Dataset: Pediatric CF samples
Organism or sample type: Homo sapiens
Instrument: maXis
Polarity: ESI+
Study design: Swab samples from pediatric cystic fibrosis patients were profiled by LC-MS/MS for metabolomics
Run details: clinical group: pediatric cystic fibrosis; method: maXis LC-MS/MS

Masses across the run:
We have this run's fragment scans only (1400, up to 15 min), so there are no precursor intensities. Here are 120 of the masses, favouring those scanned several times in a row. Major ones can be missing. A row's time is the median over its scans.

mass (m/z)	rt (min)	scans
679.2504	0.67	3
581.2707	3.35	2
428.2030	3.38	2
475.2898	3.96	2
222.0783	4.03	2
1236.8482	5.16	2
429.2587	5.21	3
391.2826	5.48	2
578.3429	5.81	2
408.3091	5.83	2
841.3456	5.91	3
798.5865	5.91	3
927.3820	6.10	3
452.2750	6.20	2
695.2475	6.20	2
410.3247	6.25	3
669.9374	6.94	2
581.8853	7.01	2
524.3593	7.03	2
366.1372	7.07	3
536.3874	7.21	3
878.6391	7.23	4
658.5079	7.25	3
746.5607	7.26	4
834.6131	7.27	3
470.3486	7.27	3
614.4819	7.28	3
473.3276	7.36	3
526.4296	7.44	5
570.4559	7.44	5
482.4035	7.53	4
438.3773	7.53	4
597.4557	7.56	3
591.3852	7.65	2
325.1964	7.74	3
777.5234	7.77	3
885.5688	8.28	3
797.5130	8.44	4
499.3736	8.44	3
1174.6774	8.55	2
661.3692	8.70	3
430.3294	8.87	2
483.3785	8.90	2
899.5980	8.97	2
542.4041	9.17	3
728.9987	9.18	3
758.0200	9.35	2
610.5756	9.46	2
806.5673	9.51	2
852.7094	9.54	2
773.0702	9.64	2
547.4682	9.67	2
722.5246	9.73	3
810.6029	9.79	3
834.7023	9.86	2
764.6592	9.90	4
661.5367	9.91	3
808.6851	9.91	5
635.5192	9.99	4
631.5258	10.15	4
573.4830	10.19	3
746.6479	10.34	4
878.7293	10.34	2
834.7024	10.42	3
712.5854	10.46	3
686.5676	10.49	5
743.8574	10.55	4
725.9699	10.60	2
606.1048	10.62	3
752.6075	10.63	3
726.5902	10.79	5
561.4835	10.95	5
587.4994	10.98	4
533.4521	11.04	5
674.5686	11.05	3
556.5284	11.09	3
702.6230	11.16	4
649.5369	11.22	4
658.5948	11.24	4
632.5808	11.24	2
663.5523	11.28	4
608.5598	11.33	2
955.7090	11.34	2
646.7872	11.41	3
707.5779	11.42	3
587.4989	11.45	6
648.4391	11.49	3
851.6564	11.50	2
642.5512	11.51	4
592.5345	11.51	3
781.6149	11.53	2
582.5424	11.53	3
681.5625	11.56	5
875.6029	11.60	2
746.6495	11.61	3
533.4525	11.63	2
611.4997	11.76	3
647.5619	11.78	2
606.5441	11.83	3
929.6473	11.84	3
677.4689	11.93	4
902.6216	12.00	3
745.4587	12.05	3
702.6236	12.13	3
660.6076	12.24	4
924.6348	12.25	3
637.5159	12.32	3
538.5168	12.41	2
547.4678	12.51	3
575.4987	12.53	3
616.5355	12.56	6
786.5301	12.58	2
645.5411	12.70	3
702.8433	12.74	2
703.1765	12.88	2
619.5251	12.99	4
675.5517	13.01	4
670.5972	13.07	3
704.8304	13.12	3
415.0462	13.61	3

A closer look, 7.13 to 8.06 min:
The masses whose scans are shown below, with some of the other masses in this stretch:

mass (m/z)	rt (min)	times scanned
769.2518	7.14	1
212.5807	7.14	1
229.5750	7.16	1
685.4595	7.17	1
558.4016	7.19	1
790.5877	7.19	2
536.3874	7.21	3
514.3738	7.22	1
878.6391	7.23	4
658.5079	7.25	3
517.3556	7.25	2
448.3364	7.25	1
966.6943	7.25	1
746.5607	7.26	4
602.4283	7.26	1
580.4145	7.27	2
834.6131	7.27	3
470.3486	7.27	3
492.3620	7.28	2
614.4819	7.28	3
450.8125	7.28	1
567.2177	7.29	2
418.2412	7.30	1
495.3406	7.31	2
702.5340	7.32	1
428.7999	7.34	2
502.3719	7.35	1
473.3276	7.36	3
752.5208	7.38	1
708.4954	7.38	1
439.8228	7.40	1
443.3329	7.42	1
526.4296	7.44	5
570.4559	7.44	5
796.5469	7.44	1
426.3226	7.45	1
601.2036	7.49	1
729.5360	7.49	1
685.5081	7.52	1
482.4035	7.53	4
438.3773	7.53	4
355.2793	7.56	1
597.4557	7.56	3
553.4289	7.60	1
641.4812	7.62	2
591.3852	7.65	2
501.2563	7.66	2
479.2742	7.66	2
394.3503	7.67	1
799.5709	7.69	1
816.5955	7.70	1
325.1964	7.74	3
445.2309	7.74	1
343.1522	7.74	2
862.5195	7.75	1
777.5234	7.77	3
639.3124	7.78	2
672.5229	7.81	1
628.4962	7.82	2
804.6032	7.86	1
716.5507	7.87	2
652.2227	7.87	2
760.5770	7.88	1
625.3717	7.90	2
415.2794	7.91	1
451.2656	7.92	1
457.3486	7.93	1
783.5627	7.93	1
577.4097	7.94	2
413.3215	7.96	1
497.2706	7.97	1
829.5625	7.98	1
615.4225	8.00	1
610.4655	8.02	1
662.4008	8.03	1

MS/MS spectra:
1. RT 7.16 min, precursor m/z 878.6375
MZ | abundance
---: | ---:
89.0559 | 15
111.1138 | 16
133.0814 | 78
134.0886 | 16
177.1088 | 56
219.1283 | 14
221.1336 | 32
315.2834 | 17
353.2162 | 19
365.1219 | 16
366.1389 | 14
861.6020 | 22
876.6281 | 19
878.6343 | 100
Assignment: Best ion formula, uncertain: C43H92NO16+. This scan alone may not settle the call. Much of the strong signal is not assigned to this ion.

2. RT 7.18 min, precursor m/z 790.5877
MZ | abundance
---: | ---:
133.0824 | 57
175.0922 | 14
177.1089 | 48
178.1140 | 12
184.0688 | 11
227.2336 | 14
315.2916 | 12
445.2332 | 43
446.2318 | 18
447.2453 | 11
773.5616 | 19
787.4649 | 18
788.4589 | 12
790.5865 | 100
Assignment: Best ion formula, uncertain: C39H84NO14+. This scan alone may not settle the call.

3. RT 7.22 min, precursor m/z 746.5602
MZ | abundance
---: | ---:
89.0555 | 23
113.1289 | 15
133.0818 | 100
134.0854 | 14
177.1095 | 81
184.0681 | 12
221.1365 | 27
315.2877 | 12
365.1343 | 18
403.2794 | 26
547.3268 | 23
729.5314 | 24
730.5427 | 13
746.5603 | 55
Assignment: Best ion formula, uncertain: C37H80NO13+. This scan alone may not settle the call. Much of the strong signal is not assigned to this ion.

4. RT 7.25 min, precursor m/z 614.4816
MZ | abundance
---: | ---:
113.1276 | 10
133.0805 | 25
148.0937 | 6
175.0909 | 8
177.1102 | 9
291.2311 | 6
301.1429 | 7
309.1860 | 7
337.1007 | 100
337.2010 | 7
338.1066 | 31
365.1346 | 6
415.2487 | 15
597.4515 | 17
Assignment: Likely formula C31H64O10 ([M+NH4]+, ion C31H68NO10+).

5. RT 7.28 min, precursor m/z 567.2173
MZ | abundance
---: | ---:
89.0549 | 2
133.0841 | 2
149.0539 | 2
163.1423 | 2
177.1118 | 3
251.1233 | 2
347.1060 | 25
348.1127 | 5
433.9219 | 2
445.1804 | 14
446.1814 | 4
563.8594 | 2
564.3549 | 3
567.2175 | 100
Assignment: Best ion formula, uncertain: C29H36NaO10+. This scan alone may not settle the call.

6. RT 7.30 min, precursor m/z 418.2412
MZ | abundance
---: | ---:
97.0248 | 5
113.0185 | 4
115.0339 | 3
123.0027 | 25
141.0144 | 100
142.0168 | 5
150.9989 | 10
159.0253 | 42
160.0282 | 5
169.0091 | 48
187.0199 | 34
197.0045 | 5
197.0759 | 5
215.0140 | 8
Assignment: Best ion formula, uncertain: C20H36NO8+. This scan alone may not settle the call. Much of the strong signal is not assigned to this ion.

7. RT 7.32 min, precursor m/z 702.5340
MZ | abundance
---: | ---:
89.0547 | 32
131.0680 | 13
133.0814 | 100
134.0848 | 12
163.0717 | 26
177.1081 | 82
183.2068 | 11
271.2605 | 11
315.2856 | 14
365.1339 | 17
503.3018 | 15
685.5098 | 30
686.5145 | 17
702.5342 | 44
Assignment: Best ion formula, uncertain: C35H76NO12+. This scan alone may not settle the call. Much of the strong signal is not assigned to this ion.

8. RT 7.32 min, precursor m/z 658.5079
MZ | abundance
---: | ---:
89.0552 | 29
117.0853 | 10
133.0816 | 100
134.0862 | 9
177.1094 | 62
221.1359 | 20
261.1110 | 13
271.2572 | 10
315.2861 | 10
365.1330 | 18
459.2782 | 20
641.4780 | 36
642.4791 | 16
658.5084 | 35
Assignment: Ion formula C33H72NO11+; adduct and structure open. This scan alone may not settle the call. Much of the strong signal is not assigned to this ion.

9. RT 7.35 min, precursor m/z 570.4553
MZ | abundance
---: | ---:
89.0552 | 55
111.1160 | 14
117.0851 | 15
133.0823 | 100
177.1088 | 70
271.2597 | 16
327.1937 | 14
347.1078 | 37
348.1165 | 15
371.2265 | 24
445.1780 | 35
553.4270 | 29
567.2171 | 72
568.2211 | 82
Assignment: Best ion formula, uncertain: C29H64NO9+. This scan alone may not settle the call. Much of the strong signal is not assigned to this ion.

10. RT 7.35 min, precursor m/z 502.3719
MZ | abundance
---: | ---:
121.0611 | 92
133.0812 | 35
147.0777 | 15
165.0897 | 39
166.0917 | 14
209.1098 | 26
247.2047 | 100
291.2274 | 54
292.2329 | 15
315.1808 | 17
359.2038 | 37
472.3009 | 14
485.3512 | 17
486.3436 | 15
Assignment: Best ion formula, uncertain: C27H52NO7+.

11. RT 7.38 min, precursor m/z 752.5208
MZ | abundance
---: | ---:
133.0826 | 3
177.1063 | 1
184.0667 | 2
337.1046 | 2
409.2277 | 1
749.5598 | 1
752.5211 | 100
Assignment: Best ion formula, uncertain: C42H75NO8P+. This scan alone may not settle the call.

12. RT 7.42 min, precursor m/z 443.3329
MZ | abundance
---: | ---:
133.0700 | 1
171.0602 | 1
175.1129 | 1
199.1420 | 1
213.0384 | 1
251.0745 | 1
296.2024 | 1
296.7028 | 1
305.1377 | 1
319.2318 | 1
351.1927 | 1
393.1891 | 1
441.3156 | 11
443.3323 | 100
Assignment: Best ion formula, uncertain: C23H48NaO6+. This ion alone may not settle the call.

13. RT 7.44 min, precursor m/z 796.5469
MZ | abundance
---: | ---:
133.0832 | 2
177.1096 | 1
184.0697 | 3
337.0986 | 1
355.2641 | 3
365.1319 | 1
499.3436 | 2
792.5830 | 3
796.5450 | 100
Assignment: Best ion formula, uncertain: C44H79NO9P+.

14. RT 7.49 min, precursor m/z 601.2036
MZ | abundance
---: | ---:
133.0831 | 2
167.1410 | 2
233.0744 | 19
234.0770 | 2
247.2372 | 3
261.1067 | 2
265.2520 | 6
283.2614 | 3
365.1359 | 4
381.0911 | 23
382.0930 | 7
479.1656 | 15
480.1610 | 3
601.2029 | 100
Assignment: Best ion formula, uncertain: C32H34NaO10+. This scan alone may not settle the call.

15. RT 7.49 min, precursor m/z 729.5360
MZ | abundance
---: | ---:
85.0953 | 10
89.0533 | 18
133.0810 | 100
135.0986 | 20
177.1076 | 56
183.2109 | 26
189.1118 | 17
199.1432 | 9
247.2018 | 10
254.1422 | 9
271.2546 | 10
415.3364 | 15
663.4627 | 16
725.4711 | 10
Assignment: Best ion formula, uncertain: C37H77O13+. This scan alone may not settle the call. Much of the strong signal is not assigned to this ion.

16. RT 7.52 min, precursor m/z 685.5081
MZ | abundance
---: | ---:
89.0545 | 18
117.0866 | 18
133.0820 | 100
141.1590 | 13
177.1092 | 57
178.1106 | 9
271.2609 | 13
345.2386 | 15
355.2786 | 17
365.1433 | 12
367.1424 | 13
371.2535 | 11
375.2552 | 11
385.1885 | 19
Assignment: Best ion formula, uncertain: C35H73O12+. This scan alone may not settle the call. Much of the strong signal is not assigned to this ion.

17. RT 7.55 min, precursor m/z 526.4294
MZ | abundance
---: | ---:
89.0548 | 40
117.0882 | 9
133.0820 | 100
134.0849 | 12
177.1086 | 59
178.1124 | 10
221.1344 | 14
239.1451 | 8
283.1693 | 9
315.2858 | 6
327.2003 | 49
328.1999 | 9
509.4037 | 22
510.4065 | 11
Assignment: Best ion formula, uncertain: C27H60NO8+. This scan alone may not settle the call. Much of the strong signal is not assigned to this ion.

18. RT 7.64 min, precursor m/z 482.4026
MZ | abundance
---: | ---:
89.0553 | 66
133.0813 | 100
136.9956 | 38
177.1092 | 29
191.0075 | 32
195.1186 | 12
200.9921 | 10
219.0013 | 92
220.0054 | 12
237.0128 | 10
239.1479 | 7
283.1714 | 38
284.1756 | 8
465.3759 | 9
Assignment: Likely formula C25H52O7 ([M+NH4]+, ion C25H56NO7+). Much of the strong signal is not assigned to this ion.

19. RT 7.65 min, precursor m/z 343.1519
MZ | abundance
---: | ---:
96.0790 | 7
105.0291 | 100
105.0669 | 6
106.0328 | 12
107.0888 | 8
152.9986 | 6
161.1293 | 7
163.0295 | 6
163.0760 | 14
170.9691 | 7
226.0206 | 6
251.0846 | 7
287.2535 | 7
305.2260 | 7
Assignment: Ion formula C20H23O5+; adduct and structure open. This scan alone may not settle the call. Much of the strong signal is not assigned to this ion.

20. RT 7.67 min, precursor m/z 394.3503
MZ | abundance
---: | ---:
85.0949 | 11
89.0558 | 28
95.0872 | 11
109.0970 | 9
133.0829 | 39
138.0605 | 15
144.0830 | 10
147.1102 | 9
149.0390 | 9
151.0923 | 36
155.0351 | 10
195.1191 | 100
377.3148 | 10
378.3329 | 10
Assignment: Best ion formula, uncertain: C21H48NO5+. This scan alone may not settle the call. Much of the strong signal is not assigned to this ion.

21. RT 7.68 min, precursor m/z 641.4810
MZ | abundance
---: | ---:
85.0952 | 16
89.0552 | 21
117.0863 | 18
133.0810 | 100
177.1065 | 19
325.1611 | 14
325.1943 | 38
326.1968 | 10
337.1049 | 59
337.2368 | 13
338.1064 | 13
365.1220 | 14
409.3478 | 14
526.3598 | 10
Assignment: Likely formula C33H68O11 ([M+H]+, ion C33H69O11+). Much of the strong signal is not assigned to this ion.

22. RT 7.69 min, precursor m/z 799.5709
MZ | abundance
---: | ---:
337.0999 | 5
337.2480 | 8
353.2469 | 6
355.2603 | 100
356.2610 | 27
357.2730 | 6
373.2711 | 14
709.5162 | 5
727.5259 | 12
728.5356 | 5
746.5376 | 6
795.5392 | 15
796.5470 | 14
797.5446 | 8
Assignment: Tentatively CC(CCC(=O)OC1CCC2(C)C(C1)CC(O)C1C2CC(O)C2(C)C(C(C)CCC(=O)O)CCC12)C1CCC2C3C(O)CC4CC(O)CCC4(C)C3CC(O)C12C or a related isomer (C48H78O9, [M+H]+). Estimated probability 0.51.
Structure candidates for C48H78O9 [M+H]+, most likely first:
CC(CCC(=O)OC1CCC2(C)C(C1)CC(O)C1C2CC(O)C2(C)C(C(C)CCC(=O)O)CCC12)C1CCC2C3C(O)CC4CC(O)CCC4(C)C3CC(O)C12C 0.21
CC(CCC(=O)OC(=O)CCC(C)C1CCC2C3C(O)CC4CC(O)CCC4(C)C3CC(O)C12C)C1CCC2C3C(O)CC4CC(O)CCC4(C)C3CC(O)C12C 0.21
none of these 0.58
Annotated peaks:
m/z 727.5259 C48H71O5+
m/z 709.5162 C48H69O4+
m/z 373.2711 C24H37O3+
m/z 355.2603 C24H35O2+
m/z 353.2469 C24H33O2+

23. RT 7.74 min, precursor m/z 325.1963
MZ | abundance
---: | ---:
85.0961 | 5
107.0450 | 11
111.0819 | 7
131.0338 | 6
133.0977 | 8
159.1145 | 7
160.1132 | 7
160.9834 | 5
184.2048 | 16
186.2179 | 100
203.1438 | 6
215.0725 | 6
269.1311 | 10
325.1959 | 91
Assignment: Best ion formula, uncertain: C16H30NaO5+. This ion alone may not settle the call. Much of the strong signal is not assigned to this ion.

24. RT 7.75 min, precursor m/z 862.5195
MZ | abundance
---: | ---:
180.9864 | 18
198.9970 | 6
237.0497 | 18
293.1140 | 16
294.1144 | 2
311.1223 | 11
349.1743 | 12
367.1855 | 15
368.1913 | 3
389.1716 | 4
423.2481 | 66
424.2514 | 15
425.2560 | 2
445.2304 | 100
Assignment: Best ion formula, uncertain: C40H82NO14P2+. This ion alone may not settle the call. Estimated probability 0.74.
Annotated peaks:
m/z 423.2481 C20H40O7P+
m/z 367.1855 C16H32O7P+
m/z 293.1140 C12H22O6P+

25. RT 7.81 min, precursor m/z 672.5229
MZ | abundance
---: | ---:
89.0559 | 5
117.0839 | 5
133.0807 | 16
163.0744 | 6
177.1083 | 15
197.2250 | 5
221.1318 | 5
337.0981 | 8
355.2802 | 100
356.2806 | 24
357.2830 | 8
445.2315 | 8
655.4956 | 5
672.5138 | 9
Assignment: Best ion formula, uncertain: C34H74NO11+. This scan alone may not settle the call. Much of the strong signal is not assigned to this ion.

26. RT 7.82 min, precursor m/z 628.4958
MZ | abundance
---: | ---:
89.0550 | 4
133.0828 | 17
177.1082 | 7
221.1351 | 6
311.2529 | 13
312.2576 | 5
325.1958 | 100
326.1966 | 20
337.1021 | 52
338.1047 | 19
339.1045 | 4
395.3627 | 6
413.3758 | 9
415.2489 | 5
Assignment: Best ion formula, uncertain: C32H70NO10+.

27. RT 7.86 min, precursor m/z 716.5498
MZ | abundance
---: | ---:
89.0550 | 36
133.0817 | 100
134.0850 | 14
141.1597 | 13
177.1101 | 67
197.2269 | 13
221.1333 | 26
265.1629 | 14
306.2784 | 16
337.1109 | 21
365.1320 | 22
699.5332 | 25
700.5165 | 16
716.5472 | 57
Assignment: Best ion formula, uncertain: C36H78NO12+.

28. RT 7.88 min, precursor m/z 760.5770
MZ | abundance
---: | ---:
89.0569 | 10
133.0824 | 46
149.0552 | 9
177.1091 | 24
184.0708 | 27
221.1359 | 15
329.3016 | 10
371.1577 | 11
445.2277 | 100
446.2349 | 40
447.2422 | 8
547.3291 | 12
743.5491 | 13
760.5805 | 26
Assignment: Best ion formula, uncertain: C38H82NO13+. This scan alone may not settle the call. Much of the strong signal is not assigned to this ion.

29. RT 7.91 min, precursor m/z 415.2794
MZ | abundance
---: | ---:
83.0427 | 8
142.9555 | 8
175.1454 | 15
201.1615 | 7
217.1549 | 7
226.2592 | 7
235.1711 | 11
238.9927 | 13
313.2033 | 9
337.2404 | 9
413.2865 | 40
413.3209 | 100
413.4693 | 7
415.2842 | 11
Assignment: Best ion formula, uncertain: C24H40NaO4+. This scan alone may not settle the call. Much of the strong signal is not assigned to this ion.

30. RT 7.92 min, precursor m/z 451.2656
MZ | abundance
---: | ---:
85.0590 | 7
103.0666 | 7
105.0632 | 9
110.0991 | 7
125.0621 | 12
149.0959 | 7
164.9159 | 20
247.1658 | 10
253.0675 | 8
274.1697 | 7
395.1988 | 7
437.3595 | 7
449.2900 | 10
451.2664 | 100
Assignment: Small ions: 149.0959 C10H13O+. Formula: undetermined. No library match.

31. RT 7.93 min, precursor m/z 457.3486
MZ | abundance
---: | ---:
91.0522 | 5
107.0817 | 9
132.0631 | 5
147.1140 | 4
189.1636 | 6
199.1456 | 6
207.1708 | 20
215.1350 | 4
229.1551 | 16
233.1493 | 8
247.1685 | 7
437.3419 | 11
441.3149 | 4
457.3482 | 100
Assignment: Neutral losses: HF to 437.3419. Formula: undetermined. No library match.

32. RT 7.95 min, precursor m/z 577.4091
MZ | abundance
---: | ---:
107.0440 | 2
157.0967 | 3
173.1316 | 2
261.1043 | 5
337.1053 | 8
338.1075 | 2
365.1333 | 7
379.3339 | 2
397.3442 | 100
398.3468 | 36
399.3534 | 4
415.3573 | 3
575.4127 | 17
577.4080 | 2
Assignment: Best ion formula, uncertain: C34H57O7+. This scan alone may not settle the call. Estimated probability 0.70.
Structure candidates for C34H56O7 [M+H]+, most likely first:
CC(C)C(C)CCC(C)C1CCC2C3CC=C4CC(OC5OC(CO)C(O)C(O)C5O)CCC4(C)C3C(=O)CC12C 0.11
CC1CCC2(CC3CC4C5CCC6CC(OC7OC(CO)C(O)C(O)C7O)CCC6(C)C5CCC4(C)C3C2C)OC1 0.07
none of these 0.82
Annotated peaks:
m/z 577.4080 precursor
m/z 397.3442 C28H45O+

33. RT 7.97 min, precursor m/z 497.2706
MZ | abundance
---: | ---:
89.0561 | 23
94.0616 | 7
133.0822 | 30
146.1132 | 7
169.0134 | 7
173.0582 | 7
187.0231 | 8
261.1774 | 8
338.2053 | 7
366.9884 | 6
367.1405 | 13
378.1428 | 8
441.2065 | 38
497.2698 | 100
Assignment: Ion formula C24H42NaO9+; adduct and structure open. This ion alone may not settle the call.

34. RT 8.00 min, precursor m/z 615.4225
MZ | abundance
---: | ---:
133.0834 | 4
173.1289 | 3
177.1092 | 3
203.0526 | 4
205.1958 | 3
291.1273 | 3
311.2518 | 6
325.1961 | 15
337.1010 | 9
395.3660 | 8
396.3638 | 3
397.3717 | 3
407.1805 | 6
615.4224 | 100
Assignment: Best ion formula, uncertain: C35H60NaO7+. This scan alone may not settle the call.

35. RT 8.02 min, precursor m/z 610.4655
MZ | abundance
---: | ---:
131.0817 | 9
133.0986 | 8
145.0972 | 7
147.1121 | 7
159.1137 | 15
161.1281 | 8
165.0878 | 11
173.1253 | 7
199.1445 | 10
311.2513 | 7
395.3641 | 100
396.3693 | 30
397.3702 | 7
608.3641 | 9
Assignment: Ion formula C35H64NO7+; adduct and structure open. This scan alone may not settle the call.

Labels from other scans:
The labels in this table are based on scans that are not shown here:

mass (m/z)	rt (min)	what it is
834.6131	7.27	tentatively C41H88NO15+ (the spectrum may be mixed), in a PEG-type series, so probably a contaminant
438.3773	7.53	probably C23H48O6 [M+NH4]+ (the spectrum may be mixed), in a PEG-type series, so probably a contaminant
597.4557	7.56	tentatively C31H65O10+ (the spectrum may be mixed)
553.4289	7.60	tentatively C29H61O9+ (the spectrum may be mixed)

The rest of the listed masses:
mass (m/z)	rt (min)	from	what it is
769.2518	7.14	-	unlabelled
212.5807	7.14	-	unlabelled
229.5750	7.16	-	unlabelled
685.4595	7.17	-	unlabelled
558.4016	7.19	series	probably an ethoxylated polymer, in a series with steps of C2H4O
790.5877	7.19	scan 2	tentatively C39H84NO14+, in a PEG-type series, so probably a contaminant
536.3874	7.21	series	probably an ethoxylated polymer, in a series with steps of C2H4O
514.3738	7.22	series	probably an ethoxylated polymer, in a series with steps of C2H4O
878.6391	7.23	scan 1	tentatively C43H92NO16+ (the spectrum may be mixed), in a PEG-type series, so probably a contaminant
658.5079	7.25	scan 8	probably C33H72NO11+ (the spectrum may be mixed), in a PEG-type series, so probably a contaminant
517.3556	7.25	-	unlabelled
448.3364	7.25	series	probably an ethoxylated polymer, in a series with steps of C2H4O
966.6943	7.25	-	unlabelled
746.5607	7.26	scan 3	tentatively C37H80NO13+ (the spectrum may be mixed), in a PEG-type series, so probably a contaminant
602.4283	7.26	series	probably an ethoxylated polymer, in a series with steps of C2H4O
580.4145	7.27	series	probably an ethoxylated polymer, in a series with steps of C2H4O
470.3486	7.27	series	probably an ethoxylated polymer, in a series with steps of C2H4O
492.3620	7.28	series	probably an ethoxylated polymer, in a series with steps of C2H4O
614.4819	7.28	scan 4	probably C31H64O10 [M+NH4]+, in a PEG-type series, so probably a contaminant
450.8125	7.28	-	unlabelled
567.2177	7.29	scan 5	tentatively C29H36NaO10+
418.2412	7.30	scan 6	tentatively C20H36NO8+ (the spectrum may be mixed)
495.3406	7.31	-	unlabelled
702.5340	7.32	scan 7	tentatively C35H76NO12+ (the spectrum may be mixed), in a PEG-type series, so probably a contaminant
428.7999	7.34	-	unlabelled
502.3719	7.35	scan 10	tentatively C27H52NO7+
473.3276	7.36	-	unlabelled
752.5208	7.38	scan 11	tentatively C42H75NO8P+
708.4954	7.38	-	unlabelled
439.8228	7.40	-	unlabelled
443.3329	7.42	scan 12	tentatively C23H48NaO6+
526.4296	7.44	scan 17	tentatively C27H60NO8+ (the spectrum may be mixed), in a PEG-type series, so probably a contaminant
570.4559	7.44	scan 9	tentatively C29H64NO9+ (the spectrum may be mixed), in a PEG-type series, so probably a contaminant
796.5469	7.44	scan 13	tentatively C44H79NO9P+
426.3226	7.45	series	probably an ethoxylated polymer, in a series with steps of C2H4O
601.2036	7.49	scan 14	tentatively C32H34NaO10+
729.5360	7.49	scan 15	tentatively C37H77O13+ (the spectrum may be mixed)
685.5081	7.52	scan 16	tentatively C35H73O12+ (the spectrum may be mixed)
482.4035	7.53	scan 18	probably C25H52O7 [M+NH4]+ (the spectrum may be mixed), in a PEG-type series, so probably a contaminant
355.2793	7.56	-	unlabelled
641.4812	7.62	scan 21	probably C33H68O11 [M+H]+ (the spectrum may be mixed)
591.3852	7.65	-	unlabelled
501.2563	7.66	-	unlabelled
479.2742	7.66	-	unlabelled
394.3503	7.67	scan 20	tentatively C21H48NO5+ (the spectrum may be mixed), in a PEG-type series, so probably a contaminant
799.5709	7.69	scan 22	tentatively CC(CCC(=O)OC1CCC2(C)C(C1)CC(O)C1C2CC(O)C2(C)C(C(C)CCC(=O)O)CCC12)C1CCC2C3C(O)CC4CC(O)CCC4(C)C3CC(O)C12C or an isomer, C48H78O9 [M+H]+
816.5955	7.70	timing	probably [M+NH4]+ of the molecule that gives 799.5709 (C48H78O9)
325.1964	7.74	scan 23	tentatively C16H30NaO5+ (the spectrum may be mixed)
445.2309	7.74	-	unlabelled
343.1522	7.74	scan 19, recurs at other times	probably C20H23O5+ (the spectrum may be mixed) (perhaps background, or a peak's tail)
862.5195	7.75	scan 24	tentatively C40H82NO14P2+
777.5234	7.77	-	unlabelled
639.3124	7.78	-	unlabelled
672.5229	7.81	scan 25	tentatively C34H74NO11+ (the spectrum may be mixed)
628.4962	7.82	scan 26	tentatively C32H70NO10+
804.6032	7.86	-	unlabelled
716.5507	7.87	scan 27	tentatively C36H78NO12+
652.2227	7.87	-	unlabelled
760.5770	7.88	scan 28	tentatively C38H82NO13+ (the spectrum may be mixed)
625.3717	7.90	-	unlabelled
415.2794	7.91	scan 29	tentatively C24H40NaO4+ (the spectrum may be mixed)
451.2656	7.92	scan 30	unlabelled
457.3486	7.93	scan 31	unlabelled
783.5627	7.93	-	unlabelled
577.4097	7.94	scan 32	tentatively C34H57O7+
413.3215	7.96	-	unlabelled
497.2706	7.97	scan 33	probably C24H42NaO9+
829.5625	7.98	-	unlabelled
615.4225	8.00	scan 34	tentatively C35H60NaO7+
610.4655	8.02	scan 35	probably C35H64NO7+
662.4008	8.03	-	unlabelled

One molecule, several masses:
- At 7.69 min, 2 masses probably come from one molecule, tentatively CC(CCC(=O)OC1CCC2(C)C(C1)CC(O)C1C2CC(O)C2(C)C(C(C)CCC(=O)O)CCC12)C1CCC2C3C(O)CC4CC(O)CCC4(C)C3CC(O)C12C or an isomer (C48H78O9): 799.5709 [M+H]+ and 816.5955 [M+NH4]+.